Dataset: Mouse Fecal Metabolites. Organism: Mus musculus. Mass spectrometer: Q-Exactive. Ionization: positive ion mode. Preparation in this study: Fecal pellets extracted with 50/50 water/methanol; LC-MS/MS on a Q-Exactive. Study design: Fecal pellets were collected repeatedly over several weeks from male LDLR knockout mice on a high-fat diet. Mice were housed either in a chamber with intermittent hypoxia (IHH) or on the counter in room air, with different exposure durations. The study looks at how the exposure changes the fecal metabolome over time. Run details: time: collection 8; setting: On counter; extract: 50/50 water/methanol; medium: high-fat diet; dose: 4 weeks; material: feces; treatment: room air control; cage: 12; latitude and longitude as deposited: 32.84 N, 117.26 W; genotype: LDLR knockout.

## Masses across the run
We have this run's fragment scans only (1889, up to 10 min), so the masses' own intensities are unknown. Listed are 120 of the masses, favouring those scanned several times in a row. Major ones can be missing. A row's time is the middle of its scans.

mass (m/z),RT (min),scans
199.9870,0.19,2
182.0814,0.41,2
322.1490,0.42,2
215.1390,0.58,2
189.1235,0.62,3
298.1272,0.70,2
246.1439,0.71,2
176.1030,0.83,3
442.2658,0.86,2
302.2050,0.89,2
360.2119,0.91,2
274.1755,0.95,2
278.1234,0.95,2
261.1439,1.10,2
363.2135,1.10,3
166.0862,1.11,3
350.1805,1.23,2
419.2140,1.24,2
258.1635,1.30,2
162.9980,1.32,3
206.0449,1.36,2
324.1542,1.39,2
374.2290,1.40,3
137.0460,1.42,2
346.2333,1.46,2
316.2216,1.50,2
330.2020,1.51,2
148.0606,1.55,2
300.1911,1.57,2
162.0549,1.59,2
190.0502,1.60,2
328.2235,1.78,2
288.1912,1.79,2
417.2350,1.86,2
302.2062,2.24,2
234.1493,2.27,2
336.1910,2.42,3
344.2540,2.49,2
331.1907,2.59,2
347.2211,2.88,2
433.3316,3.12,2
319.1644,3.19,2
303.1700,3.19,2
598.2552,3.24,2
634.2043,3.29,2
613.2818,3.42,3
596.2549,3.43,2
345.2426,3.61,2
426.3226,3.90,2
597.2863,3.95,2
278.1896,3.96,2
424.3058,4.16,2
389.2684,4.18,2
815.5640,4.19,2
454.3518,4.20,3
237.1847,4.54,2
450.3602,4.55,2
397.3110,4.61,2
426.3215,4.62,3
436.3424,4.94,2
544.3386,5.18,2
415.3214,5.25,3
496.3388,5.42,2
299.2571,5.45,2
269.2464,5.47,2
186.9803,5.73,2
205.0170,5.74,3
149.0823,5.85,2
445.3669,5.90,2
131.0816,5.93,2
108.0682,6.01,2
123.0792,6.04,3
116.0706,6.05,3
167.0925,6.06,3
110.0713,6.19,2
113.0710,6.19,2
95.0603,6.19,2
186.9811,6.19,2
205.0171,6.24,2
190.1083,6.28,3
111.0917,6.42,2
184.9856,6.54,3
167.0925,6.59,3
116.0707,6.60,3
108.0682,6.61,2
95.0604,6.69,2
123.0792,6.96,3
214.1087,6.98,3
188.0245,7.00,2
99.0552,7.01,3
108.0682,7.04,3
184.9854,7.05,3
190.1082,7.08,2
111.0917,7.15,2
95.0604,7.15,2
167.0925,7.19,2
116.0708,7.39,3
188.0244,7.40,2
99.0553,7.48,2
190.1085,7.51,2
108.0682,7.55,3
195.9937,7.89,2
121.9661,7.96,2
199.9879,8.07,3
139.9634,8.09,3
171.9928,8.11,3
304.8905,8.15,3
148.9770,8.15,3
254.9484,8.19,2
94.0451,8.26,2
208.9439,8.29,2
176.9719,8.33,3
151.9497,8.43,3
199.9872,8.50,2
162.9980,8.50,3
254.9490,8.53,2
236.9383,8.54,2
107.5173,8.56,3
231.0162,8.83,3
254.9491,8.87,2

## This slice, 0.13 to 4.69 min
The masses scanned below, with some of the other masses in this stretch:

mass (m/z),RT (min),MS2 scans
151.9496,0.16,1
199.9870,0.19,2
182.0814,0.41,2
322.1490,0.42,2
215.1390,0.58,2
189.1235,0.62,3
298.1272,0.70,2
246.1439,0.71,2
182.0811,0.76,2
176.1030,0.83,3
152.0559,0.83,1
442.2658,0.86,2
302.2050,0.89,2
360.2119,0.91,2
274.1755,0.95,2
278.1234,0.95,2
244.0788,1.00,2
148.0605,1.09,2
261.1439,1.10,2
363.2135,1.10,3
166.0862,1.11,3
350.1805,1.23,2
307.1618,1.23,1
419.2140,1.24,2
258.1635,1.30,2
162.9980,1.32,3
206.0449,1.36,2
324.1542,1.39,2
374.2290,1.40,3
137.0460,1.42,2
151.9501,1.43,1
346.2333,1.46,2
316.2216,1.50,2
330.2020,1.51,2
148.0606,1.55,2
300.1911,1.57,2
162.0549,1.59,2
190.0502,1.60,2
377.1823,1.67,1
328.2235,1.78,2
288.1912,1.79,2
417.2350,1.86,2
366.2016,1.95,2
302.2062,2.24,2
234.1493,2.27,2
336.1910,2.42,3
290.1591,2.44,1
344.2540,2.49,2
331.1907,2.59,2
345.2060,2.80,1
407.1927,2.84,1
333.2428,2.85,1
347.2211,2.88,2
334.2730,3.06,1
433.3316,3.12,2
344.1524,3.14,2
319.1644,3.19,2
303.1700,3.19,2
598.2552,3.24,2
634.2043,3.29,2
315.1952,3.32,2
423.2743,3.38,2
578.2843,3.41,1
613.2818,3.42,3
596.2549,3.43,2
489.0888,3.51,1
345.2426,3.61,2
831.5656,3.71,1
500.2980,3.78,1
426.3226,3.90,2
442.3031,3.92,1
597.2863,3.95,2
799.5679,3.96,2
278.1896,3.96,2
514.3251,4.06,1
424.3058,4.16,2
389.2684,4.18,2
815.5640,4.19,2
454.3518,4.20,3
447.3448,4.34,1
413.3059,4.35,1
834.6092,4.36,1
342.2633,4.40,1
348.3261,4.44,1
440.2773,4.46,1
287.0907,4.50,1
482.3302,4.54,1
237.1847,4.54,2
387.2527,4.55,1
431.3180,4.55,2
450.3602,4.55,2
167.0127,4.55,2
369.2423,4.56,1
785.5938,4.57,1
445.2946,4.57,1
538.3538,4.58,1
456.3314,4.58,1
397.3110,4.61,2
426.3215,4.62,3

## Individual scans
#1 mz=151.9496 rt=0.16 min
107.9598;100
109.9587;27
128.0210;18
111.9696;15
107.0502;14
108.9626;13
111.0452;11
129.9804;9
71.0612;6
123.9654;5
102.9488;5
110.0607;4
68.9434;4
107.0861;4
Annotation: Reads as inorganic or metal-containing ion. A better scan would help confirm this. (p = 0.78)

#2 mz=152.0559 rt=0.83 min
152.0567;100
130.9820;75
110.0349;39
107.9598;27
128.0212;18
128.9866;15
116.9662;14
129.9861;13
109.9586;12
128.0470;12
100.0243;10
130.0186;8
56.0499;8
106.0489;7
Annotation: The ion is C5H6N5O+. Some main peaks are unassigned, so the spectrum may be mixed.

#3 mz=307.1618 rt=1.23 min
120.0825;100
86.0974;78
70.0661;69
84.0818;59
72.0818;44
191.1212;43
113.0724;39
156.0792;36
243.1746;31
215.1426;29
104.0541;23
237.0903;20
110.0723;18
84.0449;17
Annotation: The ion is C14H24N2NaO4+. Another ion of the same compound would help confirm this.

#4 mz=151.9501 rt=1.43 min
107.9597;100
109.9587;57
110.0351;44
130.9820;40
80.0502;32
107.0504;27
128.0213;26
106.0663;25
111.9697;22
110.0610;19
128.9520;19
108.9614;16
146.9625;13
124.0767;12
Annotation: Reads as inorganic or metal-containing ion. A better scan would help confirm this. (p = 0.78)

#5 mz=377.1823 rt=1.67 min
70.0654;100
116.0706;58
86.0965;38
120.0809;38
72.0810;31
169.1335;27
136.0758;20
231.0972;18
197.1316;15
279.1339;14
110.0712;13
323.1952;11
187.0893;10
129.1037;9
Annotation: Fragments with one fitting formula: 120.0809 C8H10N+, 116.0706 C5H10NO2+, 86.0965 C5H12N+, 72.0810 C4H10N+, 70.0654 C4H8N+. Candidate ion formulas, none certain: C18H25N4O5+ 0.19. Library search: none.

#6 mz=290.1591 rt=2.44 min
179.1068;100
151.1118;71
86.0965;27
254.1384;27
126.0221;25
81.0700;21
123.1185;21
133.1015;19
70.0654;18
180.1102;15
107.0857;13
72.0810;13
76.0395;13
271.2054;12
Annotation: Neutral losses: 2 H2O to 254.1384. Fragments with one fitting formula: 133.1015 C10H13+, 107.0857 C8H11+, 86.0965 C5H12N+, 81.0700 C6H9+, 70.0654 C4H8N+. Candidate ion formulas, none certain: C13H24NO6+ 0.20. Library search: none.

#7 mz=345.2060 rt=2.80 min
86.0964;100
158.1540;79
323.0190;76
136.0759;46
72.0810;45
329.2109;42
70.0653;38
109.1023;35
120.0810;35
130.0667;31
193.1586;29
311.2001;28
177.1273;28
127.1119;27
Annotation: Fragments with one fitting formula: 136.0759 C8H10NO+, 120.0810 C8H10N+, 86.0964 C5H12N+, 72.0810 C4H10N+, 70.0653 C4H8N+. Formula: undetermined. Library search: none.

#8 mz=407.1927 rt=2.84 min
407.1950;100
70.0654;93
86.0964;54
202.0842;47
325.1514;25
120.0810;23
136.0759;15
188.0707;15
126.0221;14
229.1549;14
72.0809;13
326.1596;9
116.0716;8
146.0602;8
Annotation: Tentative composition C22H28N2NaO4+. Another ion of the same compound would help confirm this. (p = 0.75)

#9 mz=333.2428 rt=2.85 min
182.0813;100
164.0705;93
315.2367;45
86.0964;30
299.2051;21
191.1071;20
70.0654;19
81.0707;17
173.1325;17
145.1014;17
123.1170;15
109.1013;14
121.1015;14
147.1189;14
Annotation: Fragments with one fitting formula: 173.1325 C13H17+, 145.1014 C11H13+, 86.0964 C5H12N+, 81.0707 C6H9+, 70.0654 C4H8N+. Formula: undetermined. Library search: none.

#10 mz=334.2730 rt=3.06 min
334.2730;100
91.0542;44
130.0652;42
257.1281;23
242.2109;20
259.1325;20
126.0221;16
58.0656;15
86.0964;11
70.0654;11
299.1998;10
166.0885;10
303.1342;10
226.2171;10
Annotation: Assigned ions: 242.2109 C14H28NO2+, 130.0652 C9H8N+, 91.0542 C7H7+. Tentative composition C21H36NO2+. (p = 0.84).
Possible structures for C21H32O2 [M+NH4]+ (probability):
pregnenolone, CC(=O)C1CCC2C3CC=C4CC(O)CCC4(C)C3CCC12C 0.11
5beta-pregnan-3,20-dione, CC(=O)C1CCC2C3CCC4CC(=O)CCC4(C)C3CCC12C 0.06
not listed 0.83

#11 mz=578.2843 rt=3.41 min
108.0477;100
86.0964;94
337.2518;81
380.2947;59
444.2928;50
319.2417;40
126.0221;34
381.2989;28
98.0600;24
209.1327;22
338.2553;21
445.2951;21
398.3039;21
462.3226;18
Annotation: Assigned product ions: 380.2947 C26H38NO+, 337.2518 C24H33O+, 108.0477 C3H10NOS+, 86.0964 C5H12N+. Tentative composition C27H48NO8S2+. (p = 0.66)

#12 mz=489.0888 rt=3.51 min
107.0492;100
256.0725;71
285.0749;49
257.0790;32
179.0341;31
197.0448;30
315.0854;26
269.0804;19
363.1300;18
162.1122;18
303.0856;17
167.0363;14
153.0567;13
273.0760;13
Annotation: Candidate ion formulas, none certain: C20H17N4O11+ 0.11. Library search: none.

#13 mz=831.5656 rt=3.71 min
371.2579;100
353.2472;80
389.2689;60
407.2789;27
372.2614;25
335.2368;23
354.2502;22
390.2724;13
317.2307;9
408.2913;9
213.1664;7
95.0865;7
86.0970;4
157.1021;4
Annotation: Tentative composition C48H79O11+. Another ion of the same compound would help confirm this. (p = 0.55)

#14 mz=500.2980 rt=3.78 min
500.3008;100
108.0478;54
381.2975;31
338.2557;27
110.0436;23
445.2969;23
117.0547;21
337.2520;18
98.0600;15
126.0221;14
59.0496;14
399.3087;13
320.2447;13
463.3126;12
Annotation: Fragments with one fitting formula: 117.0547 C5H9O3+, 59.0496 C3H7O+. Formula: undetermined. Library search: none.

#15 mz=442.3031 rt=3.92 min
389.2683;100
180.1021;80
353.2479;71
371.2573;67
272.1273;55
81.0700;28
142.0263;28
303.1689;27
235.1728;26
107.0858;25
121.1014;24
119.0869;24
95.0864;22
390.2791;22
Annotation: Fragments with one fitting formula: 121.1014 C9H13+, 107.0858 C8H11+, 95.0864 C7H11+, 81.0700 C6H9+. Formula: undetermined. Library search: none.

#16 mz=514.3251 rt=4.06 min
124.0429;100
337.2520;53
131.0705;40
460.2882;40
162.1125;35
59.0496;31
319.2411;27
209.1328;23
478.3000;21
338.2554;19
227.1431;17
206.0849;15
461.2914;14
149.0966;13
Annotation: Fragments with one fitting formula: 149.0966 C10H13O+, 131.0705 C6H11O3+, 59.0496 C3H7O+. Formula: undetermined. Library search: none.

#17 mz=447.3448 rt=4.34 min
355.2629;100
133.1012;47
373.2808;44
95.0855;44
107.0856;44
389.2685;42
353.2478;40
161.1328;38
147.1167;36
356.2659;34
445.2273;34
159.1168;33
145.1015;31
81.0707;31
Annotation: Tentative composition C28H47O4+. A better scan would help confirm this. Some main peaks are unassigned, so the spectrum may be mixed.

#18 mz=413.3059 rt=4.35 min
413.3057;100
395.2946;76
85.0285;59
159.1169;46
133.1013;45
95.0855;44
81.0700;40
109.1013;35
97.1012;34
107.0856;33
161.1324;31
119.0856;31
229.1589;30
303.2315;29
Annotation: Fragment formulas: 395.2946 C27H39O2+, 159.1169 C12H15+, 133.1013 C10H13+, 95.0855 C7H11+, 85.0285 C4H5O2+, 81.0700 C6H9+. The ion is C27H41O3+. (p = 1.00) Likely class: Steroids and steroid derivatives.

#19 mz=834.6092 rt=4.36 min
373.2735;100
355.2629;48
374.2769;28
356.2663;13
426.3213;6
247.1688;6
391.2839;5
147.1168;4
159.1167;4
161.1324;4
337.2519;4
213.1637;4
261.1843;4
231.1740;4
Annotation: The ion is C48H84NO10+. (p = 0.95)

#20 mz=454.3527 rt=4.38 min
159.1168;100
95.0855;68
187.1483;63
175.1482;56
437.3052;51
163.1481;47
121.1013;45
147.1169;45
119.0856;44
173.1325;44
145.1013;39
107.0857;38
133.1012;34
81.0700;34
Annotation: Tentative composition C26H48NO5+. (p = 0.88)

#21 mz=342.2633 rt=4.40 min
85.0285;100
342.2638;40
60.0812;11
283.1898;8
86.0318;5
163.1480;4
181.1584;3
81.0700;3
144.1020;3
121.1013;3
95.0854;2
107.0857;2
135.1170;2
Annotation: Fragments: 85.0285 C4H5O2+, 60.0812 C3H10N+. acylcarnitine; CAR 12:1; C19H35NO4; [M+H]+.

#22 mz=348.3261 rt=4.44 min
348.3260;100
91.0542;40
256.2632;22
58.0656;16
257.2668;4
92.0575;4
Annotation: The ion is C23H42NO+. (p = 1.00) Likely class: Benzene and substituted derivatives.

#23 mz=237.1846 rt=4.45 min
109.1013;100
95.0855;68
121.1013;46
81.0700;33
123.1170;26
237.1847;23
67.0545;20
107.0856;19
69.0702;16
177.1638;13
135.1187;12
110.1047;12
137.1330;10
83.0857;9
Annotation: Neutral losses: C2H4O2 to 177.1638. Likely formula C15H24O2 ([M+H]+, ion C15H25O2+). (p = 0.87)

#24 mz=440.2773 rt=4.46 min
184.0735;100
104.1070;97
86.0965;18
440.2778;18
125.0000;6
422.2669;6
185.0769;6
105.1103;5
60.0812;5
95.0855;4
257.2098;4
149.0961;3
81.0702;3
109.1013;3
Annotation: Assigned ions: 184.0735 C5H15NO4P+, 125.0000 C2H6O4P+, 104.1070 C5H14NO+, 86.0965 C5H12N+. LPC 12:0, C20H42NO7P, [M+H]+; lysophosphatidylcholine by its class-specific fragments. Branching and the place of the chain on the backbone are not determined.

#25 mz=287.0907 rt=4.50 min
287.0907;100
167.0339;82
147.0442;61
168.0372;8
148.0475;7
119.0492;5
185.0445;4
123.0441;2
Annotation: [M+H]+, C16H14O5, COc1cc(O)c2c(c1)OC(c1ccc(O)cc1)CC2=O, Sakuranetin [level 2]

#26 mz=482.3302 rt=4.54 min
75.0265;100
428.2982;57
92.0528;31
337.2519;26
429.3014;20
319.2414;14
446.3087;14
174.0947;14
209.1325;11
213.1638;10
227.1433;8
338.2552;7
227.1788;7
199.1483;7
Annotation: Assigned ions: 428.2982 C27H42NOS+, 337.2519 C24H33O+, 92.0528 C3H10NS+, 75.0265 C3H7S+. Likely formula C27H47NO4S ([M+H]+, ion C27H48NO4S+). (p = 0.96).
Possible structures for C27H47NO4S [M+H]+ (probability):
CSCCNC(=O)CCC(C)C1CCC2C3C(O)CC4CC(O)CCC4(C)C3CC(O)C12C 0.45
CSCCNC(=O)CCC(C)C1CCC2C3C(O)C(O)C4CC(O)CCC4(C)C3CCC12C 0.14
CSCCNC(=O)CCC(C)C1C(O)CC2C3C(O)CC4CC(O)CCC4(C)C3CCC21C (in silico) 0.03
not listed 0.38

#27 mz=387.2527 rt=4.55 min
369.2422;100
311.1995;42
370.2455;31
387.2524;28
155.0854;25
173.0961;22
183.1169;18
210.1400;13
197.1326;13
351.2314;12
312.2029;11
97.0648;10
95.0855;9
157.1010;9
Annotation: The ion is C24H35O4+. (p = 1.00).
Possible structures (probability):
12alpha-hydroxy-3-oxochola-4,6-dien-24-oate, CC(CCC(=O)O)C1CCC2C3C=CC4=CC(=O)CCC4(C)C3CC(O)C12C as [M+H]+ 0.30
7alpha,12alpha-dihydroxy-3-oxochol-4-en-24-oate, CC(CCC(=O)O)C1CCC2C3C(O)CC4=CC(=O)CCC4(C)C3CC(O)C12C as [M+H-H2O]+ 0.05
not listed 0.65

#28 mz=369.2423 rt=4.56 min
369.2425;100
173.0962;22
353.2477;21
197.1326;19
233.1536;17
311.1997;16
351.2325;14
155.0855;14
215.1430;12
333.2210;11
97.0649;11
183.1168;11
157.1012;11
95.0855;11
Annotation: The ion is C24H33O3+. (p = 0.99)

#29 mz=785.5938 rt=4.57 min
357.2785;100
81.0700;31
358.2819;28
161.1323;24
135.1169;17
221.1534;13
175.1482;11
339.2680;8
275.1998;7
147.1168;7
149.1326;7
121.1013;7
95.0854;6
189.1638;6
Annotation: Assigned ions: 357.2785 C24H37O2+, 161.1323 C12H17+, 135.1169 C10H15+, 81.0700 C6H9+. The ion is C48H81O8+. (p = 1.00)

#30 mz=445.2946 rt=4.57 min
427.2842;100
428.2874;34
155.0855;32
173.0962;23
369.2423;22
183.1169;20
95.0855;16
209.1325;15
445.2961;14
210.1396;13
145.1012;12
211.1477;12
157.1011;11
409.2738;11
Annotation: The ion is C27H41O5+. (p = 1.00) Likely class: Steroids and steroid derivatives.

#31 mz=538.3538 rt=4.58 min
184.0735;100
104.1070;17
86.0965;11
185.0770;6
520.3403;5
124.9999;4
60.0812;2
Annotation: Fragment formulas: 520.3403 C26H51NO7P+, 184.0735 C5H15NO4P+, 104.1070 C5H14NO+, 86.0965 C5H12N+. Lipid LPC 18:1;O (C26H52NO8P, [M+H]+); chains and positions are not fixed. (p = 0.90)

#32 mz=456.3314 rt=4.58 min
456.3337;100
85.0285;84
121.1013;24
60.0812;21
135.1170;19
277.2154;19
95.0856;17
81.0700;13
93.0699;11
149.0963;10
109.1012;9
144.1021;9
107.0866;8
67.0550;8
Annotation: [M+H]+ of CAR 18:2;O2, C25H45NO6 (rule-based lipid annotation). The places of the oxygens and of any double bond are not determined.

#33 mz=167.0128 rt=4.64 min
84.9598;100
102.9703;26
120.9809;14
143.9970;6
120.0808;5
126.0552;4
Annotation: Reads as calcium adduct ion (CaC5H7N2O2+). (p = 0.89)

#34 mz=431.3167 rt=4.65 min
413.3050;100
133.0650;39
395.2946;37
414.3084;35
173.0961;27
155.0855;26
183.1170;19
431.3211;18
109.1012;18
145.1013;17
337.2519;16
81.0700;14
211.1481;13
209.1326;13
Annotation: The ion is C27H43O4+. (p = 0.99)

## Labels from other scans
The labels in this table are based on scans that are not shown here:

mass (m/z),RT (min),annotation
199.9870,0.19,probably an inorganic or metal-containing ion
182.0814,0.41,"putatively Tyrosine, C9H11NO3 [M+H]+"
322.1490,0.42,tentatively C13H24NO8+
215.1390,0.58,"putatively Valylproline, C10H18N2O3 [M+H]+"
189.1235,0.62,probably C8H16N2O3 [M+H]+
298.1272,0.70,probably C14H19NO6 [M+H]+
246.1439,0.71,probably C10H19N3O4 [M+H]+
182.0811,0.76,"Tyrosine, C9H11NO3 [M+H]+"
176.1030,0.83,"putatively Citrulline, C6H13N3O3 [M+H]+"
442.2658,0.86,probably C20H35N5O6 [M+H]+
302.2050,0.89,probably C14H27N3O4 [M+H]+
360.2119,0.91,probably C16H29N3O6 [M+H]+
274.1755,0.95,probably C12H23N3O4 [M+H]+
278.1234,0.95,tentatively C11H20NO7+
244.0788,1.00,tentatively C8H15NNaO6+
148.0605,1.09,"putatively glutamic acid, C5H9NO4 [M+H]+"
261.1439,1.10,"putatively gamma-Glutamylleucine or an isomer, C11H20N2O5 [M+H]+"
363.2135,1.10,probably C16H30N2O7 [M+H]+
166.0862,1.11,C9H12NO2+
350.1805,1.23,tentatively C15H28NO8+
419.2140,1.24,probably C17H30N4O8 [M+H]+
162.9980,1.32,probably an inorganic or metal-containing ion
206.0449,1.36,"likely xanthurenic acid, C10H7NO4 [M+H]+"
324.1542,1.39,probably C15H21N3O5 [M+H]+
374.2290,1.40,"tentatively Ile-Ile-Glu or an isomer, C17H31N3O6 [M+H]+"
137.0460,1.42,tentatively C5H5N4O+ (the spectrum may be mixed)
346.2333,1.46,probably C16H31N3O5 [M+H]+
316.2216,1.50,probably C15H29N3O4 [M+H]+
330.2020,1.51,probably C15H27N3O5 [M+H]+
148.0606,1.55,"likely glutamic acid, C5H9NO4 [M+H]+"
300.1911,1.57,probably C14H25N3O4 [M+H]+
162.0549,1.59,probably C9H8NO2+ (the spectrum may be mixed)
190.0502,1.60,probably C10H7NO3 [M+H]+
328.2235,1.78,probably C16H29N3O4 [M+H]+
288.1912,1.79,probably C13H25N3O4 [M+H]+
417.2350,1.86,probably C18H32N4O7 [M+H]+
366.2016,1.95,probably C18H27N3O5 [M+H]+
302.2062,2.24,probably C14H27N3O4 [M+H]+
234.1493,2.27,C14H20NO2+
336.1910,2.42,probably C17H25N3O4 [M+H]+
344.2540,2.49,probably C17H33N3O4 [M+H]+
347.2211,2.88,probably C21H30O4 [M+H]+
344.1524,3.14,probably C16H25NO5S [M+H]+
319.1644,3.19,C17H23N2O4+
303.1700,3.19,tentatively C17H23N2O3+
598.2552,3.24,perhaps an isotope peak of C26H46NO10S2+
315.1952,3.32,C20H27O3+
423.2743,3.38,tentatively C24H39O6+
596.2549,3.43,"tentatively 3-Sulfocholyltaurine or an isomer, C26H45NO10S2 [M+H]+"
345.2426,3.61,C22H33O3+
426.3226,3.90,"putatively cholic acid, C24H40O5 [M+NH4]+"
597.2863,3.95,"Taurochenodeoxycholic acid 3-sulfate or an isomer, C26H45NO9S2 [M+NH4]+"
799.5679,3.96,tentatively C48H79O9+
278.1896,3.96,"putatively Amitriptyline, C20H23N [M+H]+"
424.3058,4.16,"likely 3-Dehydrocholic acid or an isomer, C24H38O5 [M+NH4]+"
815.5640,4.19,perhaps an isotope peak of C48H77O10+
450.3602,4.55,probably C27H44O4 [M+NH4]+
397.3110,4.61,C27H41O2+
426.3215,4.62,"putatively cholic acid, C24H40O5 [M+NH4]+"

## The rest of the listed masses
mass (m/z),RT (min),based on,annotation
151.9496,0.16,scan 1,probably an inorganic or metal-containing ion
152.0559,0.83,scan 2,probably C5H6N5O+ (the spectrum may be mixed)
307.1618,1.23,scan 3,probably C14H24N2NaO4+
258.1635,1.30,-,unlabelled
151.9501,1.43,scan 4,probably an inorganic or metal-containing ion
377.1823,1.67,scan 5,unlabelled
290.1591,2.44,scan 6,unlabelled
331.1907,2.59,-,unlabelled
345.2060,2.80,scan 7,unlabelled
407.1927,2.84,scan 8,tentatively C22H28N2NaO4+
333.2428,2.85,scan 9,unlabelled
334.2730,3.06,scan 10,tentatively C21H36NO2+
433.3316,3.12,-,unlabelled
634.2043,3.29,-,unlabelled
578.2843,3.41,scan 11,tentatively C27H48NO8S2+
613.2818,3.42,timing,probably [M+NH4]+ of the molecule that gives 596.2549 (tentatively 3-Sulfocholyltaurine or an isomer)
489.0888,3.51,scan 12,unlabelled
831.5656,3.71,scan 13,tentatively C48H79O11+
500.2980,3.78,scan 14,unlabelled
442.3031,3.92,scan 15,unlabelled
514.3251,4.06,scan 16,unlabelled
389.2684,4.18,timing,probably [M+H-H2O]+ of the molecule that gives 424.3058 (likely 3-Dehydrocholic acid or an isomer)
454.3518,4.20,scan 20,tentatively C26H48NO5+
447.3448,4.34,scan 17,tentatively C28H47O4+ (the spectrum may be mixed)
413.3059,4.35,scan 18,C27H41O3+
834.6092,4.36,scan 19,C48H84NO10+
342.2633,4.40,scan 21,"CAR 12:1, C19H35NO4 [M+H]+"
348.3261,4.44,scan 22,C23H42NO+
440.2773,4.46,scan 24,"LPC 12:0, C20H42NO7P [M+H]+"
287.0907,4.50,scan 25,"putatively Sakuranetin, C16H14O5 [M+H]+"
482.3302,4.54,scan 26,probably C27H47NO4S [M+H]+
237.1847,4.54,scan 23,probably C15H24O2 [M+H]+
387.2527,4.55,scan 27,C24H35O4+
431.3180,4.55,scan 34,C27H43O4+
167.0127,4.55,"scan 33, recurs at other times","probably a calcium adduct ion (perhaps background, or a peak's tail)"
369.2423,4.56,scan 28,C24H33O3+
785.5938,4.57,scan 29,C48H81O8+
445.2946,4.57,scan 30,C27H41O5+
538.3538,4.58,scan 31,"LPC 18:1;O, C26H52NO8P [M+H]+"
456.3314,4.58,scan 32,"CAR 18:2;O2, C25H45NO6 [M+H]+"

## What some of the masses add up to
- At 3.43 min, 2 masses probably come from one molecule, tentatively 3-Sulfocholyltaurine or an isomer (C26H45NO10S2): 596.2549 [M+H]+ and 613.2818 [M+NH4]+.
- At 4.16 min, 2 masses probably come from one molecule, likely 3-Dehydrocholic acid or an isomer (C24H38O5): 424.3058 [M+NH4]+ and 389.2684 [M+H-H2O]+.